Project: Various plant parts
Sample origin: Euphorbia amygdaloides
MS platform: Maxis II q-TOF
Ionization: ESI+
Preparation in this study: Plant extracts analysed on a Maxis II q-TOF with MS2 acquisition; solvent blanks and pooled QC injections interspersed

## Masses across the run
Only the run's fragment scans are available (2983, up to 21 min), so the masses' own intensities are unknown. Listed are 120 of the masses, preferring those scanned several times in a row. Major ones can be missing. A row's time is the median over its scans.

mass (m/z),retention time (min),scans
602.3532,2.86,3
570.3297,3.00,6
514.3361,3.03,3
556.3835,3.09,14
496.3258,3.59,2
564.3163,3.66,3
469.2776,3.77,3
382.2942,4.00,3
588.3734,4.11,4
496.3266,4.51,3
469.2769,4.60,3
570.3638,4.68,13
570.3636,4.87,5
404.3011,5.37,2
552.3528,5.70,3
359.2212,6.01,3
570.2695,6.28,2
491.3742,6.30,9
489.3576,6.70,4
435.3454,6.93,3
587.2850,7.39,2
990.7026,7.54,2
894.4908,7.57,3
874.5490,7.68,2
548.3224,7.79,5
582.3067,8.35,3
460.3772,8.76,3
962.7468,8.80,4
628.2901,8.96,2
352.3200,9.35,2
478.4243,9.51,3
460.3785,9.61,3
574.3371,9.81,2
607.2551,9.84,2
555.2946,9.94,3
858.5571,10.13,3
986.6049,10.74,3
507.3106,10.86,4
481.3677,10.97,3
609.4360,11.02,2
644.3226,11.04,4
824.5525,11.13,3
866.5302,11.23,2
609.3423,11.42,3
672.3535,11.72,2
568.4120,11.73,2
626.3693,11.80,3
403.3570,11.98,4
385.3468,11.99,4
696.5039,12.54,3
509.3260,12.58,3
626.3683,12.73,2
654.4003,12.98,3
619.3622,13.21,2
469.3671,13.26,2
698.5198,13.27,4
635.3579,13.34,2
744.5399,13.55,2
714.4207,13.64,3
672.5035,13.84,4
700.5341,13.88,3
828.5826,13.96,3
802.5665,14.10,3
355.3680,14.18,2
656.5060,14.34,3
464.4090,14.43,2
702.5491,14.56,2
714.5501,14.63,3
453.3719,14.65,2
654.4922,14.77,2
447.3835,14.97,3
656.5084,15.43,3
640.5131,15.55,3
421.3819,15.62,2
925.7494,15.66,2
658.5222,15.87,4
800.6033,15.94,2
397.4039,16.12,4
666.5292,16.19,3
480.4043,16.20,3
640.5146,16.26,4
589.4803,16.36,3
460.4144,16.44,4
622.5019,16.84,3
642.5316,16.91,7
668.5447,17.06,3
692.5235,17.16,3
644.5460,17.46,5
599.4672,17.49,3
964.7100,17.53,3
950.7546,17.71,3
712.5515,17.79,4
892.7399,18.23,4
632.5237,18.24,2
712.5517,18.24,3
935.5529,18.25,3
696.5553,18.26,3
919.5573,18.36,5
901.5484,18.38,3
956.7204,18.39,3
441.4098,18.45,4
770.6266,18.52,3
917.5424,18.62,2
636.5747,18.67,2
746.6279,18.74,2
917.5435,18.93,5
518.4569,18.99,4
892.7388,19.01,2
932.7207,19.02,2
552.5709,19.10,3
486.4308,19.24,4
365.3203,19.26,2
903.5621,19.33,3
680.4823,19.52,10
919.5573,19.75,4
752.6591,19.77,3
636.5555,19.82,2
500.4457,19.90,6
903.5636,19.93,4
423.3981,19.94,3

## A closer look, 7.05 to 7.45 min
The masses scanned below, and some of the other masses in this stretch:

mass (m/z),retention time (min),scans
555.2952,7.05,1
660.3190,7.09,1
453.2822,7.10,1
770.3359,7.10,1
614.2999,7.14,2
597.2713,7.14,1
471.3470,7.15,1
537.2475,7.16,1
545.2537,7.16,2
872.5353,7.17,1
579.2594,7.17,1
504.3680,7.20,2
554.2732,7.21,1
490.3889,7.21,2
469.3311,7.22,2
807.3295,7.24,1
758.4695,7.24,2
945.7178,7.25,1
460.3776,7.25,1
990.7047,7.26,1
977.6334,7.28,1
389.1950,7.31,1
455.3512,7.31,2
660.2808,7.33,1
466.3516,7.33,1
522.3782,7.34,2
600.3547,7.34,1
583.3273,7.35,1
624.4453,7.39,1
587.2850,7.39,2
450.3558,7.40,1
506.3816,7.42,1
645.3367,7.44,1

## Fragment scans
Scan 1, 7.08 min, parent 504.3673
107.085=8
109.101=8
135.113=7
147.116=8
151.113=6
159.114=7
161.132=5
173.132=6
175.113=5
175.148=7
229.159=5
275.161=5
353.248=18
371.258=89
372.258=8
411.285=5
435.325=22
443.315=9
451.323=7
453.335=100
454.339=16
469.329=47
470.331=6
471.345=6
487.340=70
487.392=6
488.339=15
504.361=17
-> Precursor loses NH3 to 487.340, H2O + NH3 to 469.329. Fragment formulas: 487.340 C30H47O5+, 469.329 C30H45O4+, 371.258 C24H35O3+. Composition C30H50NO5+; not identified further. Likely class: Prenol lipids.

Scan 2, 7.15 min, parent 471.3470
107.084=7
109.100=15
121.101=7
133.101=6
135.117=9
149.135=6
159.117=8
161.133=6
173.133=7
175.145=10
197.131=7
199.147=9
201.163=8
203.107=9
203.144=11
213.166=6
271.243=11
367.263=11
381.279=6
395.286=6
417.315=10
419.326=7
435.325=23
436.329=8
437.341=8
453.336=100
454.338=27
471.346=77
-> Composition C30H47O4+; not identified further.

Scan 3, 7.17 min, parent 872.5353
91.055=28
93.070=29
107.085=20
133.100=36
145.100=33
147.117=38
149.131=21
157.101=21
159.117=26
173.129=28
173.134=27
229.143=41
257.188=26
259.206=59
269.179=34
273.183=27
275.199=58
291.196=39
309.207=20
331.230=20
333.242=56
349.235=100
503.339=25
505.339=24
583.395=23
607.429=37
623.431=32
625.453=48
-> Ion formula probably C45H78NO15+.

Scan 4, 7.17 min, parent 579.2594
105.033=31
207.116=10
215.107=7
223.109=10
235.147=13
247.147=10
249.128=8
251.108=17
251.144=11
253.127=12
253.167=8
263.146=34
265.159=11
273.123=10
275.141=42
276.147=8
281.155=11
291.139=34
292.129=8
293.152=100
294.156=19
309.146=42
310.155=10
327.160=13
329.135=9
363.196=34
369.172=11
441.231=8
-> Tentative formulas, best first: C28H44NaO9S+, score 0.15. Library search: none.

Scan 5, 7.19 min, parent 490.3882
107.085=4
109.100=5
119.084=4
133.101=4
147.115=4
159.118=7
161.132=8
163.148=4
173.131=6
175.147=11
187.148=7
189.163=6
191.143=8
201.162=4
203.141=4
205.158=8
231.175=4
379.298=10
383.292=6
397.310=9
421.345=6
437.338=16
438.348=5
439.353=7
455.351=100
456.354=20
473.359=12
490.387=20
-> Composition C30H52NO4+; not identified further. Likely class: Prenol lipids.

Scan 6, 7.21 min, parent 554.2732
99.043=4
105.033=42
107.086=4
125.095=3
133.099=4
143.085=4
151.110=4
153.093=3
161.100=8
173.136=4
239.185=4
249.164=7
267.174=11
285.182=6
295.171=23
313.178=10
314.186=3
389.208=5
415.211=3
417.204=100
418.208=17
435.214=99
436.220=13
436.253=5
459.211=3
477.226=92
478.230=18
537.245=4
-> No formula scored well. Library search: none.

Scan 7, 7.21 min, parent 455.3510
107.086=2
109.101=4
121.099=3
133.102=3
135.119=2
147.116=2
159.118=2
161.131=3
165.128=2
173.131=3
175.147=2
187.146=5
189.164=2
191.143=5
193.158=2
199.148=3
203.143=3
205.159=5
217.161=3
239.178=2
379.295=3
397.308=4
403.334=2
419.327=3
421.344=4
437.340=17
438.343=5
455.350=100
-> Fragment formulas: 437.340 C30H45O2+, 397.308 C27H41O2+, 187.146 C14H19+, 109.101 C8H13+. Composition C30H47O3+; not identified further.

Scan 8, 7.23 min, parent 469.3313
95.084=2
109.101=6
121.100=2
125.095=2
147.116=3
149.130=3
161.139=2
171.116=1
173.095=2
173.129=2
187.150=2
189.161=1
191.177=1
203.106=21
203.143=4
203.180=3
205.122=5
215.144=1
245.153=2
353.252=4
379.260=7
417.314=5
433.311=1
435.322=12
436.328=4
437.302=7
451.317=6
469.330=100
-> Composition C30H45O4+; not identified further.

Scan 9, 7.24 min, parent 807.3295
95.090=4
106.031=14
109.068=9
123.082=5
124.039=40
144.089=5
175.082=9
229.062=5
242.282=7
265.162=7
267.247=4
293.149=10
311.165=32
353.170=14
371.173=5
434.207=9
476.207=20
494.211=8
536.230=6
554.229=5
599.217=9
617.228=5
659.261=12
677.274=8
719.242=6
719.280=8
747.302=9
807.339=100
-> By mass alone: 124.039 C6H6NO2+. No formula scored well. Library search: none.

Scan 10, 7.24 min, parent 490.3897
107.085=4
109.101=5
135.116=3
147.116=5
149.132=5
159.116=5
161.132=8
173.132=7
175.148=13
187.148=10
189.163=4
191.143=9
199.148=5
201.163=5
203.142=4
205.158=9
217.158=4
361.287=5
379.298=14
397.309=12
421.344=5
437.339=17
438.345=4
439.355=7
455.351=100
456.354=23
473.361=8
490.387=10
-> Fragment formulas: 455.351 C30H47O3+, 437.339 C30H45O2+, 379.298 C27H39O+, 175.148 C13H19+. C30H52NO4+; most likely C30H48O4 as [M+NH4]+. No structure assigned. Likely class: Prenol lipids.

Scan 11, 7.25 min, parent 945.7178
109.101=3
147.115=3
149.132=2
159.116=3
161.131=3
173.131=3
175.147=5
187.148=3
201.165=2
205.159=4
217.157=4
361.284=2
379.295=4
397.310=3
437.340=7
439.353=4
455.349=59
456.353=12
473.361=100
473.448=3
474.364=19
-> Ion formula probably C60H97O8+.

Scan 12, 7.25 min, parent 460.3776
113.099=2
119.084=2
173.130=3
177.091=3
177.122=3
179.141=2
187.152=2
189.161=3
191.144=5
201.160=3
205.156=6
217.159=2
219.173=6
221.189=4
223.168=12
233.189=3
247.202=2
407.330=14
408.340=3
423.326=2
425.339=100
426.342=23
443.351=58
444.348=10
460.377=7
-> C29H50NO3+; most likely C29H46O3 as [M+NH4]+. No structure assigned.

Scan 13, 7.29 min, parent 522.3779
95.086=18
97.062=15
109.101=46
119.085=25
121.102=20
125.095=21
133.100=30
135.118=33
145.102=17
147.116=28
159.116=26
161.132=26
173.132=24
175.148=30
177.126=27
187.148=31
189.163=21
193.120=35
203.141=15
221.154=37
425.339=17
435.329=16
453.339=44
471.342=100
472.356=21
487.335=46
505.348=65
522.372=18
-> Precursor loses NH3 to 505.348. Ion formula probably C30H52NO6+. A better scan would help confirm this.

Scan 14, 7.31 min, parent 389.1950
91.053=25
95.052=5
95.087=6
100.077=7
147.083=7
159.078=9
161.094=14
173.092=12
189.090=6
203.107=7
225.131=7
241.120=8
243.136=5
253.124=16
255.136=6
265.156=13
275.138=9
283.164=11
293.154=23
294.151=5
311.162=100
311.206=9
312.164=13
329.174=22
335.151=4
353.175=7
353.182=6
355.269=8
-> C22H29O6+; most likely C22H28O6 as [M+H]+. No structure assigned. Likely class: Prenol lipids.

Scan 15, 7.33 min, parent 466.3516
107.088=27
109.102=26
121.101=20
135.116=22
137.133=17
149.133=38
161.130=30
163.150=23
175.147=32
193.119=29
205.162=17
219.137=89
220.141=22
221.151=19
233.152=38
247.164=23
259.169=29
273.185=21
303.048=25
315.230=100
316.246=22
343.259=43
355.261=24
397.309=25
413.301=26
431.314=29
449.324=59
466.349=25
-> Precursor loses NH3 to 449.324, H2O + NH3 to 431.314. Fragments: 449.324 C27H45O5+, 233.152 C15H21O2+, 219.137 C14H19O2+. Ion formula probably C27H48NO5+. Some main peaks are unassigned, so the spectrum may be mixed.

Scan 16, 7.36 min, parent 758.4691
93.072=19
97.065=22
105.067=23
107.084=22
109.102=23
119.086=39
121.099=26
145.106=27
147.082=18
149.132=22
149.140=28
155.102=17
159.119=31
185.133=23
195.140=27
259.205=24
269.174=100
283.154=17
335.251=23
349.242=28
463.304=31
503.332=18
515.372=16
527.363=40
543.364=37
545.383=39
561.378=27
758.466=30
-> Ion formula probably C39H68NO13+. A better scan would help confirm this.

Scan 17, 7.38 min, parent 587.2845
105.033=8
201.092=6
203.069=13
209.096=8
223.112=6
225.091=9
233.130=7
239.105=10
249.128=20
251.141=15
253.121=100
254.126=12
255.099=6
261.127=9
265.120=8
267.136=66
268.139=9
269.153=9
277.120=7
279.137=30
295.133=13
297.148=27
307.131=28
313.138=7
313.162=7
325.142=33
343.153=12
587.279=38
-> Composition C32H43O10+; not identified further. Likely class: Prenol lipids.

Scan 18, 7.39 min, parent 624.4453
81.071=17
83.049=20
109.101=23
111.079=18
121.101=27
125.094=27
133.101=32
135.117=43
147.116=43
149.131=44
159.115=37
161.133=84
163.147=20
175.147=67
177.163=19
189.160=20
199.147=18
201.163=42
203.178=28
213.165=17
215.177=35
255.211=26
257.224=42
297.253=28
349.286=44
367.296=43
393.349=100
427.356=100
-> C35H62NO8+; most likely C35H58O8 as [M+NH4]+. No structure assigned. Likely class: Steroids and steroid derivatives.

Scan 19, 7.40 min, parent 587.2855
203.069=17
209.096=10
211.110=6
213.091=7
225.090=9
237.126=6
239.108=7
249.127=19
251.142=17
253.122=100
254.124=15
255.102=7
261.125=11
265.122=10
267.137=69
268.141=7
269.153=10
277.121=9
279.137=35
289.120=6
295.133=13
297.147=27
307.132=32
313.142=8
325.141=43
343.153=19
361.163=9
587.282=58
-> Fragments: 325.141 C20H21O4+, 267.137 C18H19O2+, 253.122 C17H17O2+. Composition C32H43O10+; not identified further. Likely class: Prenol lipids.

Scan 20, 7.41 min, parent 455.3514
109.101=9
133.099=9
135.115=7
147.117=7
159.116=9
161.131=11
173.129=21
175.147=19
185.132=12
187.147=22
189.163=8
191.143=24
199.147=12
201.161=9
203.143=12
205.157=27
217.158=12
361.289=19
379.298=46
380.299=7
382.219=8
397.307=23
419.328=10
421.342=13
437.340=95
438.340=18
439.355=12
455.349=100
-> Composition C30H47O3+; not identified further.

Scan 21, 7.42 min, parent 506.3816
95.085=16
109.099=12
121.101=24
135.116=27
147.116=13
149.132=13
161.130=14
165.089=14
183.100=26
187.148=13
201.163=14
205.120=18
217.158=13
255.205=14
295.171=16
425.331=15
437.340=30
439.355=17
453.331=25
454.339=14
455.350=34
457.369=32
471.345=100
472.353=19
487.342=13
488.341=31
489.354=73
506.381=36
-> Precursor loses NH3 to 489.354. Ion formula probably C30H52NO5+.

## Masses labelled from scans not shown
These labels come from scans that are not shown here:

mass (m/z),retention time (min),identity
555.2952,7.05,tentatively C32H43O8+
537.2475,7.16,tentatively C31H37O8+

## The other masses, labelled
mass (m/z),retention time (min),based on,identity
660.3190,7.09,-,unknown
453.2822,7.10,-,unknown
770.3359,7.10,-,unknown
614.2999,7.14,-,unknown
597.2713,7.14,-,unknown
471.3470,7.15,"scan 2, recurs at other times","C30H47O4+ (perhaps background, or a peak's tail)"
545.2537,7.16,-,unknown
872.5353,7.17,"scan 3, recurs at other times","tentatively C45H78NO15+ (perhaps background, or a peak's tail)"
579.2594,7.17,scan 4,unknown
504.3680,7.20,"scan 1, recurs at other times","C30H50NO5+ (perhaps background, or a peak's tail)"
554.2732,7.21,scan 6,unknown
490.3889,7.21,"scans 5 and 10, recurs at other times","probably C30H48O4 [M+NH4]+ (perhaps background, or a peak's tail)"
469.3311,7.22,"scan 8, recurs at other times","C30H45O4+ (perhaps background, or a peak's tail)"
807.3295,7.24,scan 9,unknown
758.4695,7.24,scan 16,tentatively C39H68NO13+
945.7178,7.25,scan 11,tentatively C60H97O8+
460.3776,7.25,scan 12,probably C29H46O3 [M+NH4]+
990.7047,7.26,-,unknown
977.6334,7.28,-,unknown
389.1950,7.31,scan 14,probably C22H28O6 [M+H]+
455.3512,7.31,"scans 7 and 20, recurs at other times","C30H47O3+ (perhaps background, or a peak's tail)"
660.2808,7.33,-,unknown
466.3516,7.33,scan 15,tentatively C27H48NO5+ (the spectrum may be mixed)
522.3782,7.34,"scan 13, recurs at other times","tentatively C30H52NO6+ (perhaps background, or a peak's tail)"
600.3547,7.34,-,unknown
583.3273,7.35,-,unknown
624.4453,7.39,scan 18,probably C35H58O8 [M+NH4]+
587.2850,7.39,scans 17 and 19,C32H43O10+
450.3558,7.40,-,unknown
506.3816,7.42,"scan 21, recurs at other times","tentatively C30H52NO5+ (perhaps background, or a peak's tail)"
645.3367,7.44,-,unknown